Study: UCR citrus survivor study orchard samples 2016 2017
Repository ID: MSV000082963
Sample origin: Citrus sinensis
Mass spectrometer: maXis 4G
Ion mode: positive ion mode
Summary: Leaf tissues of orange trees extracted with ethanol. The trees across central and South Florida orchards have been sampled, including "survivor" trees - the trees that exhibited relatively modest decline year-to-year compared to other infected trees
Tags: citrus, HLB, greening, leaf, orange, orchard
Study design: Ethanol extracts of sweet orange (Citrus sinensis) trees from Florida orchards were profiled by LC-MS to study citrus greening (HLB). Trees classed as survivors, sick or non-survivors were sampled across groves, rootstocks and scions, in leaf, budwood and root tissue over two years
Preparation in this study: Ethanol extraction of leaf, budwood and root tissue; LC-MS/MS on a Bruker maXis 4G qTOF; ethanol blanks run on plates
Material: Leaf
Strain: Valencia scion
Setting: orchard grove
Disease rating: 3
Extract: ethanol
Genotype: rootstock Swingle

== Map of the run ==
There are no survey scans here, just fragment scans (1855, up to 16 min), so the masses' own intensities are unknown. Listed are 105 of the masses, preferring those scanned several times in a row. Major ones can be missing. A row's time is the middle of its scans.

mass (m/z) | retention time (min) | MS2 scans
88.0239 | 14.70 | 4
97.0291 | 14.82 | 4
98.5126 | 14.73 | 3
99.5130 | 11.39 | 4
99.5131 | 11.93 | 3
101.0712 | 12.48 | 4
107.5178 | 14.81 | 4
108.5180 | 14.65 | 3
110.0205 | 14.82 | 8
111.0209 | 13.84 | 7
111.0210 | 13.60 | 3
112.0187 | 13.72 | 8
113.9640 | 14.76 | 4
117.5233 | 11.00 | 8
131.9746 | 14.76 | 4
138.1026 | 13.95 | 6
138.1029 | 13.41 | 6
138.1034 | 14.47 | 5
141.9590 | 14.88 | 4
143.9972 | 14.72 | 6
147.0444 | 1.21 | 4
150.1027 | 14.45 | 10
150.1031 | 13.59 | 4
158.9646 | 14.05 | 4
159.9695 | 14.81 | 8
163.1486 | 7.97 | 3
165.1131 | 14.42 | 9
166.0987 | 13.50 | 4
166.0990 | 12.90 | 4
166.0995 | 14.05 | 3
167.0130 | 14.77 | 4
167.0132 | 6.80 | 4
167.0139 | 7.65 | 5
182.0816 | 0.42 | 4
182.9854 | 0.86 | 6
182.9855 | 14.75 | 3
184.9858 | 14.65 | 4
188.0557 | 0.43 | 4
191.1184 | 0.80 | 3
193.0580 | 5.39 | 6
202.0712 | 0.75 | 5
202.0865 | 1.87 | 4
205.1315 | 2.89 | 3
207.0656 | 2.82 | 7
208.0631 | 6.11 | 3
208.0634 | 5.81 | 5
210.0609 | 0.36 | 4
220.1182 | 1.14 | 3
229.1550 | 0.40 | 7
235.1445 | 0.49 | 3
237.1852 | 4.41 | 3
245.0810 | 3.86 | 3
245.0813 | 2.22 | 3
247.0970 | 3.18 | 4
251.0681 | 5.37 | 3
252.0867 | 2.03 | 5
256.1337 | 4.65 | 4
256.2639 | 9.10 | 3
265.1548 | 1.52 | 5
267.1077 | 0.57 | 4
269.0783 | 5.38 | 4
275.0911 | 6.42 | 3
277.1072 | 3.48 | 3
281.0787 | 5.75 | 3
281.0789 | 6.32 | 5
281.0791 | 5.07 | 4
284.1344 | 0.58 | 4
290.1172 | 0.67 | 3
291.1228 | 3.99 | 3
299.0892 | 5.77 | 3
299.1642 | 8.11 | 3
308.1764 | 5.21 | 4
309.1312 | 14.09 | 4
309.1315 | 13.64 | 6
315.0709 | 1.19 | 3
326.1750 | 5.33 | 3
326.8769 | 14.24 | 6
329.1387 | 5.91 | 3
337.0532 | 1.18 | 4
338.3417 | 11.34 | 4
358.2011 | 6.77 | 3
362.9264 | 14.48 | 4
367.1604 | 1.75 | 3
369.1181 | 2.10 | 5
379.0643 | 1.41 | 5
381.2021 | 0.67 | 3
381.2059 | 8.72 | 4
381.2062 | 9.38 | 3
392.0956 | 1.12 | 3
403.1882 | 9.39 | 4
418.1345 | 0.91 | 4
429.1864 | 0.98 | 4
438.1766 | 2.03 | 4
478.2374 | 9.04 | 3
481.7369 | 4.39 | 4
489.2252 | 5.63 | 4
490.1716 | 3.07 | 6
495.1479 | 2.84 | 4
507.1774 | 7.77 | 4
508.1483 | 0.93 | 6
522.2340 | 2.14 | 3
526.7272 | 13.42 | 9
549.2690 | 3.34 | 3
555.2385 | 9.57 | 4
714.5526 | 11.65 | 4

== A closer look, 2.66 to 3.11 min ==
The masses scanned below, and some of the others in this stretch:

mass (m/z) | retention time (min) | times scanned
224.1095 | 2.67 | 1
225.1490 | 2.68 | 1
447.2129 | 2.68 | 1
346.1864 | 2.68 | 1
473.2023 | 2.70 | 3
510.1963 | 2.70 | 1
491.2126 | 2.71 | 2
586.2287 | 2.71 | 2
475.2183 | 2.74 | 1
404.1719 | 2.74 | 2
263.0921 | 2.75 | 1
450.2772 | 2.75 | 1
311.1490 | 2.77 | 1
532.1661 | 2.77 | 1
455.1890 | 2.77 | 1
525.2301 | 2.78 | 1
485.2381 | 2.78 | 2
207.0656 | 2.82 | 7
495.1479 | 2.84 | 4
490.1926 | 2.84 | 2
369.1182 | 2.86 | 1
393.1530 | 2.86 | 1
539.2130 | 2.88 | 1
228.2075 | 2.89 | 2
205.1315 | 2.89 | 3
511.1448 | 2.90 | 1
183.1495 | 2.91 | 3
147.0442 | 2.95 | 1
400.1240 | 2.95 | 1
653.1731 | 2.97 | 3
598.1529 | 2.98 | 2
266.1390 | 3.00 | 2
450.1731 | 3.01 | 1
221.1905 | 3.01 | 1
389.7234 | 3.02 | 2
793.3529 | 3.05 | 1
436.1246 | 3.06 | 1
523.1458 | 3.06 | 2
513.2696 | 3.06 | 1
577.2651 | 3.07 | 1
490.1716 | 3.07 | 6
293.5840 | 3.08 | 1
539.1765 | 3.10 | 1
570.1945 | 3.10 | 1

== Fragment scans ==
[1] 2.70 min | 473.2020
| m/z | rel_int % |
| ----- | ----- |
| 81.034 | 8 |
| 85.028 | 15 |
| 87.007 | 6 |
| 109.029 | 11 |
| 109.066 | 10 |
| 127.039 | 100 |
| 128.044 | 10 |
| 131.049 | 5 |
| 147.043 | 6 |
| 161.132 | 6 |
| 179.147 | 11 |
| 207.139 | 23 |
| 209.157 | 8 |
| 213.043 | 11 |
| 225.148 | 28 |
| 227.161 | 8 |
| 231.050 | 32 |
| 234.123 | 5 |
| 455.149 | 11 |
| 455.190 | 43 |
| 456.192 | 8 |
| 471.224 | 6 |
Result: Ion formula C22H33O11+; adduct and structure open.
Annotated peaks: 455.190: C22H31O10+ loss of H2O; 231.050: C9H11O7+; 225.148: C13H21O3+; 207.139: C13H19O2+; 131.049: C9H7O+; 127.039: C6H7O3+; 109.066: C7H9O+; 109.029: C6H5O2+; 87.007: C3H3O3+; 85.028: C4H5O2+; 81.034: C5H5O+

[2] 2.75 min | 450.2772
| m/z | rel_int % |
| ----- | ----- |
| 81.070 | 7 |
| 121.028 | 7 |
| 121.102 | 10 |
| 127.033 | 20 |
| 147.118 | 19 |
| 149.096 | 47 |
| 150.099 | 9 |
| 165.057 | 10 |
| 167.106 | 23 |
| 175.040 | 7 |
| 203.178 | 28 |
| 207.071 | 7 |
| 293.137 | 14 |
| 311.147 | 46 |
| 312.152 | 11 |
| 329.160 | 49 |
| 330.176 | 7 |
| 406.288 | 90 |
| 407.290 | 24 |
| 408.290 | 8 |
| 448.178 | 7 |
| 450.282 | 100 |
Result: Mass differences fit CO2 to 406.288. Low-mass fragments fit 147.118 C11H15+, 121.102 C9H13+, 81.070 C6H9+.

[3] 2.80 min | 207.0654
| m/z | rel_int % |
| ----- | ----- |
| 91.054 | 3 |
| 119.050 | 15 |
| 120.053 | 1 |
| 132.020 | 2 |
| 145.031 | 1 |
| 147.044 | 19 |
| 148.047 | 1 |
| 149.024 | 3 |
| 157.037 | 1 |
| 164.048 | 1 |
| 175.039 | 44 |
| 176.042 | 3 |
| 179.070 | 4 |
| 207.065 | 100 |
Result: Ion formula C11H11O4+; adduct and structure open. Class: Cinnamic acids and derivatives.
Annotated peaks: 207.065: C11H11O4+ (precursor); 175.039: C10H7O3+ loss of CH4O; 149.024: C8H5O3+ loss of C3H6O; 147.044: C9H7O2+ loss of C2H4O2; 119.050: C8H7O+ loss of C3H4O3; 91.054: C7H7+ loss of C4H4O4

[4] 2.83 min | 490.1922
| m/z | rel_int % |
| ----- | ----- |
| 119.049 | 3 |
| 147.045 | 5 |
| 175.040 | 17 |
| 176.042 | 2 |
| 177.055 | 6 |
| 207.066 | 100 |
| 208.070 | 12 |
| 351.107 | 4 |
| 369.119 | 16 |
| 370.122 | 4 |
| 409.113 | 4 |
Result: C21H32NO12+; most likely C21H28O12 as [M+NH4]+. No structure assigned.
Possible structures for C21H28O12 [M+NH4]+ (probability): COc1cc(C=CC(=O)OCC2OC(OC(C)(C)C(=O)O)C(O)C(O)C2O)cc(OC)c1O: 0.43; not listed: 0.57
Annotated peaks: 409.113: C19H21O10+; 369.119: C17H21O9+ loss of C4H11NO3; 207.066: C11H11O4+; 177.055: C10H9O3+; 175.040: C10H7O3+; 147.045: C9H7O2+

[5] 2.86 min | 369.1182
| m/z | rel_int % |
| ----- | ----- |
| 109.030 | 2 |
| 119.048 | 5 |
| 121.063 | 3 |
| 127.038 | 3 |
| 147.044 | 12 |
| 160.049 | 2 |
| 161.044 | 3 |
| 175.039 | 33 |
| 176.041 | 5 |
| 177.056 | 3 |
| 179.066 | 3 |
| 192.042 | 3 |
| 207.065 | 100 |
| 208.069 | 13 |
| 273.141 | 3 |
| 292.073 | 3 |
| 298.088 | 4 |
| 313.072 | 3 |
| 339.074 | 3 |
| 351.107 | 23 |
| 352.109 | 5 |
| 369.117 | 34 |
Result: Ion formula C17H21O9+; adduct and structure open.
Annotated peaks: 369.117: C17H21O9+ (precursor); 351.107: C17H19O8+ loss of H2O; 207.065: C11H11O4+ loss of C6H10O5; 175.039: C10H7O3+ loss of C7H14O6; 147.044: C9H7O2+

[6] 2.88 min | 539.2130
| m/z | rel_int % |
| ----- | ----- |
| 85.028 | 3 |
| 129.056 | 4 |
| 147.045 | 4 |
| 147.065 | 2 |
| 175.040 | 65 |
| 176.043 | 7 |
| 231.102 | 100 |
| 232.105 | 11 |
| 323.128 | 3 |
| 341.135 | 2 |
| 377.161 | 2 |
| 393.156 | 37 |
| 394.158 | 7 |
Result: C26H35O12+; most likely C26H34O12 as [M+H]+. No structure assigned.
Possible structures for C26H34O12 [M+H]+ (probability): CC(C)=CCc1c(OC2OC(COC3OC(C)C(O)C(O)C3O)C(O)C(O)C2O)ccc2ccc(=O)oc12 (in silico): 0.18; not listed: 0.82
Annotated peaks: 393.156: C20H25O8+ loss of C6H10O4; 231.102: C14H15O3+; 175.040: C10H7O3+; 129.056: C6H9O3+

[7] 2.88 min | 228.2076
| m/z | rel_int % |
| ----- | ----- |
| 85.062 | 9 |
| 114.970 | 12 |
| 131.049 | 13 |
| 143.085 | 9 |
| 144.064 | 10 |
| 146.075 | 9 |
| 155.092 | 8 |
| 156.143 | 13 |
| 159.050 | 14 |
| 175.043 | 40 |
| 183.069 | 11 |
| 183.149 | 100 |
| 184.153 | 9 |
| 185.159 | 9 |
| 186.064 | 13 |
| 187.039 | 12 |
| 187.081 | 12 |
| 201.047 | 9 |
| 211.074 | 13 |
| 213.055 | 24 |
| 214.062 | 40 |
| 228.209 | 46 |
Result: Tentative composition C12H26N3O+. The call may need more than this one scan. Much of the strong signal is not assigned to this ion.

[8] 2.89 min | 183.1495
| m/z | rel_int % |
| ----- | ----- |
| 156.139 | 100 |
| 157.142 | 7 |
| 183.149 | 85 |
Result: C10H19N2O+; most likely C10H18N2O as [M+H]+. No structure assigned.
Annotated peaks: 183.149: C10H19N2O+ (precursor); 156.139: C9H18NO+ loss of HCN

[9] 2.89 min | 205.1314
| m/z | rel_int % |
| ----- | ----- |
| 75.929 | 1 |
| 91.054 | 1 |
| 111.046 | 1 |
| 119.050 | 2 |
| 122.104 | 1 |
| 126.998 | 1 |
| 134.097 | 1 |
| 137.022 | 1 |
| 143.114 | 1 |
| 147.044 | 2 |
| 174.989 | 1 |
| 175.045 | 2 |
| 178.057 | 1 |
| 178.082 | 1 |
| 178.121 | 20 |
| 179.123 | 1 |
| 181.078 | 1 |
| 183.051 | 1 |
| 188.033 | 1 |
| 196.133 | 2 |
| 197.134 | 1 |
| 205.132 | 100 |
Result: Appears at about the same time as scan 8, and the two masses fit one molecule, C10H18N2O, as [M+H]+ there and [M+Na]+ here. The ion is then C10H18N2NaO+.
Annotated peaks: 205.132: C10H18N2NaO+ (precursor); 178.121: C9H17NNaO+ loss of HCN

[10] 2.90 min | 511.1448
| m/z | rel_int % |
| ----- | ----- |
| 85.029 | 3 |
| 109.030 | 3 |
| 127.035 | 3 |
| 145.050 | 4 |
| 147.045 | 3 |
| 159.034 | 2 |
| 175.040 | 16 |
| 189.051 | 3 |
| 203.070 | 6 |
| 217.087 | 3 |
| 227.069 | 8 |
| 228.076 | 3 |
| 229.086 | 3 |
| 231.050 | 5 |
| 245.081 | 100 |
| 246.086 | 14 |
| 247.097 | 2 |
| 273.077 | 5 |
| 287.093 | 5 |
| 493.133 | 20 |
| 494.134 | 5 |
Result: C23H27O13+; most likely C23H26O13 as [M+H]+. No structure assigned.
Possible structures for C23H26O13 [M+H]+ (probability): CC1(C)Oc2ccc3ccc(=O)oc3c2C(O)C1OC1OC(COC(=O)CC(=O)O)C(O)C(O)C1O (in silico): 0.14; not listed: 0.86
Annotated peaks: 493.133: C23H25O12+ loss of H2O; 287.093: C16H15O5+; 273.077: C15H13O5+; 245.081: C14H13O4+; 231.050: C9H11O7+; 203.070: C12H11O3+; 175.040: C10H7O3+

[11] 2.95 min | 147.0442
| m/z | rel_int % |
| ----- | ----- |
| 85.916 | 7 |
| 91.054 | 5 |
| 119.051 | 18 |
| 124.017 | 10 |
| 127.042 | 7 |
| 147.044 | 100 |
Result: Ion formula C9H7O2+; adduct and structure open.

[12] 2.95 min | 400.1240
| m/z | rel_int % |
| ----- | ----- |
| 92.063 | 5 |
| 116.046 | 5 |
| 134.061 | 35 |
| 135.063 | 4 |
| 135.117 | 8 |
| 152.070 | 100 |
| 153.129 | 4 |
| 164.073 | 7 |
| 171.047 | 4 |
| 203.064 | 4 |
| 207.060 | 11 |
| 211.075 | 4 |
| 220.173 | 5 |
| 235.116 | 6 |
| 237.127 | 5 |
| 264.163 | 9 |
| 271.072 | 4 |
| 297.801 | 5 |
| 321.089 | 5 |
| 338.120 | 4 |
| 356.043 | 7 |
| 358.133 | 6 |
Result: C17H22NO10+; most likely C17H21NO10 as [M+H]+. No structure assigned. This scan alone may not settle the call.
Possible structures for C17H21NO10 [M+H]+ (probability): CNc1ccccc1C(=O)OC1OC(COC(=O)CC(=O)O)C(O)C(O)C1O (in silico): 0.12; not listed: 0.88
Annotated peaks: 211.075: C14H11O2+; 152.070: C8H10NO2+; 135.117: C10H15+

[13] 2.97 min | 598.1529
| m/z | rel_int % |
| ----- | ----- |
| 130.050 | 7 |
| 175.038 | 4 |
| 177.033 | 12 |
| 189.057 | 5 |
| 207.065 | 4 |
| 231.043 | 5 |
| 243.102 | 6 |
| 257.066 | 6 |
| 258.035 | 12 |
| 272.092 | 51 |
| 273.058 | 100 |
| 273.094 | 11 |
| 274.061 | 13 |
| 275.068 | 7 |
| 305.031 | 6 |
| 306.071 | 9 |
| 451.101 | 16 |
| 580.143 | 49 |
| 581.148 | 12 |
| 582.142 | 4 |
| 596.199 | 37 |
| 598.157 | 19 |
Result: Mass differences fit H2O to 580.143. Candidate ion formulas, none certain: C27H29NNaO13+ 0.68; C20H34NNaO16P+ 0.21. The first would be C27H29NO13 as [M+Na]+. If C27H29NNaO13+: fragments: 580.143 C27H27NNaO12+, 305.031 C14H9O8+, 275.068 C16H12NaO3+, 272.092 C15H14NO4+, 257.066 C11H13O7+, 243.102 C15H15O3+, 207.065 C11H11O4+, 175.038 C8H8NaO3+, 130.050 C5H8NO3+.

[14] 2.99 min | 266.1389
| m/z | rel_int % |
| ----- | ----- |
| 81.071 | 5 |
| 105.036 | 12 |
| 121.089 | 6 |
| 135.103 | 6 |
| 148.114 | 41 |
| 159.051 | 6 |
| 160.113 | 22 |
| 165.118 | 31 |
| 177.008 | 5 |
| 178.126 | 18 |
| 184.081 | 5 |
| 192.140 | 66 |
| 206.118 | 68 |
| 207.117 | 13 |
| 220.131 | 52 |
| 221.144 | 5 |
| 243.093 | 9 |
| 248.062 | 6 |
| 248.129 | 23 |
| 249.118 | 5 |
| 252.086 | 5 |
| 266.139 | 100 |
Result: Ion formula C14H20NO4+; adduct and structure open. This scan alone may not settle the call.

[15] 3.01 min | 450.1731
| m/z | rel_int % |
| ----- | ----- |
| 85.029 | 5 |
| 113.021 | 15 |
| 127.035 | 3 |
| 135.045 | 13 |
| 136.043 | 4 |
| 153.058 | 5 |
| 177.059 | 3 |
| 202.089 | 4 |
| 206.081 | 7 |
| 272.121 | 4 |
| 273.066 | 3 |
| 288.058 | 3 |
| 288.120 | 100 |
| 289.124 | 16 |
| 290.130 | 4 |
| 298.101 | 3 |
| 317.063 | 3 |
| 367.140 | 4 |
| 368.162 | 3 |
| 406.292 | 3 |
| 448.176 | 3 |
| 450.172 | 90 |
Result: C20H29NNaO9+; most likely C20H29NO9 as [M+Na]+. No structure assigned.
Annotated peaks: 450.172: C20H29NNaO9+ (precursor); 288.120: C14H19NNaO4+ loss of C6H10O5; 206.081: C11H12NO3+; 135.045: C8H7O2+; 113.021: C3H6NaO3+; 85.029: C4H5O2+

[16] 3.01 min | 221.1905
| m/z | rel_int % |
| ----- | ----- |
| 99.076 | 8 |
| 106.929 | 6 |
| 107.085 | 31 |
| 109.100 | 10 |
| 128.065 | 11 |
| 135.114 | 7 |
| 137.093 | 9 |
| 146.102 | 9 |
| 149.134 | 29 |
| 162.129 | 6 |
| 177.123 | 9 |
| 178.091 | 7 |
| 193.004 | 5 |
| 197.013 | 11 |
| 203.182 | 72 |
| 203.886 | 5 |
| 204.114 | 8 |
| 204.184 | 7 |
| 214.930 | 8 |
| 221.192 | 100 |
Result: Low-mass fragments fit 162.129 C11H16N+, 107.085 C8H11+.

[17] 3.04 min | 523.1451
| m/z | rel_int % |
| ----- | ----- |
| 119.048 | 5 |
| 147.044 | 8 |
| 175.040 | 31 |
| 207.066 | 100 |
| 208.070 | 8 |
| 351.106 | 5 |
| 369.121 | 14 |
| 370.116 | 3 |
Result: C24H27O13+; most likely C24H26O13 as [M+H]+. No structure assigned.
Annotated peaks: 369.121: C17H21O9+ loss of C7H6O4; 207.066: C11H11O4+; 175.040: C10H7O3+; 147.044: C9H7O2+

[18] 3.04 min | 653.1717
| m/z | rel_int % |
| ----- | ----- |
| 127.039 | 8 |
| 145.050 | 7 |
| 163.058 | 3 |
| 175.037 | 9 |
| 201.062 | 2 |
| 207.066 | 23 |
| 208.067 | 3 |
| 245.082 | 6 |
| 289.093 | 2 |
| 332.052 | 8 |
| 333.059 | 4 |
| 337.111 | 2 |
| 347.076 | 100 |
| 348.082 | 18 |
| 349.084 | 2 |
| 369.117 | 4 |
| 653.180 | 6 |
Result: C29H33O17+; most likely C29H32O17 as [M+H]+. No structure assigned.
Possible structures for C29H32O17 [M+H]+ (probability): COc1cc(-c2oc3c(OC)c(O)cc(O)c3c(=O)c2OC2OC(COC(=O)CC(C)(O)CC(=O)O)C(O)C(O)C2O)ccc1O: 0.29; COc1cc(-c2oc3cc(O)c(OC)c(O)c3c(=O)c2OC2OC(COC(=O)CC(C)(O)CC(=O)O)C(O)C(O)C2O)ccc1O (in silico): 0.07; not listed: 0.64
Annotated peaks: 653.180: C29H33O17+ (precursor); 347.076: C17H15O8+; 245.082: C14H13O4+; 207.066: C11H11O4+; 145.050: C6H9O4+; 127.039: C6H7O3+

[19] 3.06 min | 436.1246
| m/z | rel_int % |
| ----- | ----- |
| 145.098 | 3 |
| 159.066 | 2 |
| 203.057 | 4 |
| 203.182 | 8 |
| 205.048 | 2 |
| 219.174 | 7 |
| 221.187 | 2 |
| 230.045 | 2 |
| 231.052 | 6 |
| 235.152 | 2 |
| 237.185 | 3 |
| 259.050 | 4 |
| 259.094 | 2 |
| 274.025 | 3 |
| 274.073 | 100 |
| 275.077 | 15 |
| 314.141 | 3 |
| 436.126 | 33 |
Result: Ion formula C20H22NO10+; adduct and structure open. This scan alone may not settle the call.
Annotated peaks: 436.126: C20H22NO10+ (precursor); 274.073: C14H12NO5+ loss of C6H10O5

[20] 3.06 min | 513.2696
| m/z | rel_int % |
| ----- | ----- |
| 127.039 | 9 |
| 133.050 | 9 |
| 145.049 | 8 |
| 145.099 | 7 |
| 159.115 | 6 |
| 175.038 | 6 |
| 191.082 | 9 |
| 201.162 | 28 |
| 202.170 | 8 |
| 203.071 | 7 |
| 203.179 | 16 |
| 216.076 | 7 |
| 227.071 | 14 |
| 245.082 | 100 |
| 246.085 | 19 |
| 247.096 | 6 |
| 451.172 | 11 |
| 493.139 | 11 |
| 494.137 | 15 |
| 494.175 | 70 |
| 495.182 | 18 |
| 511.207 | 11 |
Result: Tentative composition C26H41O10+. Much of the strong signal is not assigned to this ion.

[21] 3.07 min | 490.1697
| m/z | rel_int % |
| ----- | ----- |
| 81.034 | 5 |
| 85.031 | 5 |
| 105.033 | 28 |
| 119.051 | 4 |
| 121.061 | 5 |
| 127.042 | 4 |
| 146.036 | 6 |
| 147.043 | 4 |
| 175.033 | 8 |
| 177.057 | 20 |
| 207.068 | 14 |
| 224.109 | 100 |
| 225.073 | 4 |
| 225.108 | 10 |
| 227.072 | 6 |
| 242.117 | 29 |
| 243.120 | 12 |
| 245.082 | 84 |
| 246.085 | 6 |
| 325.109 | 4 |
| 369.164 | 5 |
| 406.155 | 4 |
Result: C24H28NO10+; most likely C24H27NO10 as [M+H]+. No structure assigned.
Possible structures for C24H27NO10 [M+H]+ (probability): O=C(O)CC(=O)OCC1OC(OC(CNC(=O)c2ccccc2)c2ccccc2)C(O)C(O)C1O (in silico): 0.22; not listed: 0.78
Annotated peaks: 325.109: C19H17O5+ loss of C5H11NO5; 245.082: C14H13O4+; 242.117: C12H18O5+•; 207.068: C14H9NO+•; 177.057: C13H7N+•; 147.043: C9H7O2+; 105.033: C7H5O+; 81.034: C5H5O+

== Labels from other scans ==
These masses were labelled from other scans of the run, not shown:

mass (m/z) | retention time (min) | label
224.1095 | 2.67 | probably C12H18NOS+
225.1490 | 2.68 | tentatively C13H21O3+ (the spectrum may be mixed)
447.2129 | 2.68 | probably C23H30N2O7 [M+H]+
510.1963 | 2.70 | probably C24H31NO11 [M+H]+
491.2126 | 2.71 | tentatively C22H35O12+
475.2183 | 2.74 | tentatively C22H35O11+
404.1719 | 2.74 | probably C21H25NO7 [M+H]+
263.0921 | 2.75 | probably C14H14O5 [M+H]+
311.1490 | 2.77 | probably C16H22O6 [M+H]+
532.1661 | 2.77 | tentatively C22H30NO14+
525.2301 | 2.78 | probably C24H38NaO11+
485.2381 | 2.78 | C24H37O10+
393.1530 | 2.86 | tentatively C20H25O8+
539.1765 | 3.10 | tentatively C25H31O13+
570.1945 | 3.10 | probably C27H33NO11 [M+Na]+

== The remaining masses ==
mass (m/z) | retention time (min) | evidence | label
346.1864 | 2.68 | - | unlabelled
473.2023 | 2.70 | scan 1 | C22H33O11+
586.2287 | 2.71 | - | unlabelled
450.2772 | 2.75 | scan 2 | unlabelled
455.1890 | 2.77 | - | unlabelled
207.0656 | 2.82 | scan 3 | C11H11O4+
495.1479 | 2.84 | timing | probably [M+Na]+ of the molecule that gives 490.1926 (C21H28O12)
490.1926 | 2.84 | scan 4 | probably C21H28O12 [M+NH4]+
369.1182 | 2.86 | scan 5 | C17H21O9+
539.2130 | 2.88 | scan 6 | probably C26H34O12 [M+H]+
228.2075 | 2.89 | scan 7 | tentatively C12H26N3O+ (the spectrum may be mixed)
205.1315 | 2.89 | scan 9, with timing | probably [M+Na]+ of the molecule that gives 183.1495 (C10H18N2O)
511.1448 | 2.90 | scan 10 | probably C23H26O13 [M+H]+
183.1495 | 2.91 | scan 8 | probably C10H18N2O [M+H]+
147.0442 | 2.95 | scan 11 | probably C9H7O2+
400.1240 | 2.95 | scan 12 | probably C17H21NO10 [M+H]+
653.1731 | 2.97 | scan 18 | probably C29H32O17 [M+H]+
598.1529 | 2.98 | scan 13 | unlabelled
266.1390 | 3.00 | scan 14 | probably C14H20NO4+
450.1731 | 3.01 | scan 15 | probably C20H29NO9 [M+Na]+
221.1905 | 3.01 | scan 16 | unlabelled
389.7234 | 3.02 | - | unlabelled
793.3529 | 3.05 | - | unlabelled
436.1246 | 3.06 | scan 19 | probably C20H22NO10+
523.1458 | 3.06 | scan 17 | probably C24H26O13 [M+H]+
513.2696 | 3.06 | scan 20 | tentatively C26H41O10+ (the spectrum may be mixed)
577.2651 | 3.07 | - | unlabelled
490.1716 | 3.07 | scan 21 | probably C24H27NO10 [M+H]+
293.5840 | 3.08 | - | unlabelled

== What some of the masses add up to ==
- At 2.84 min, 2 masses probably come from one molecule, C21H28O12: 490.1926 [M+NH4]+ and 495.1479 [M+Na]+.
- At 2.91 min, 2 masses probably come from one molecule, C10H18N2O: 183.1495 [M+H]+ and 205.1315 [M+Na]+.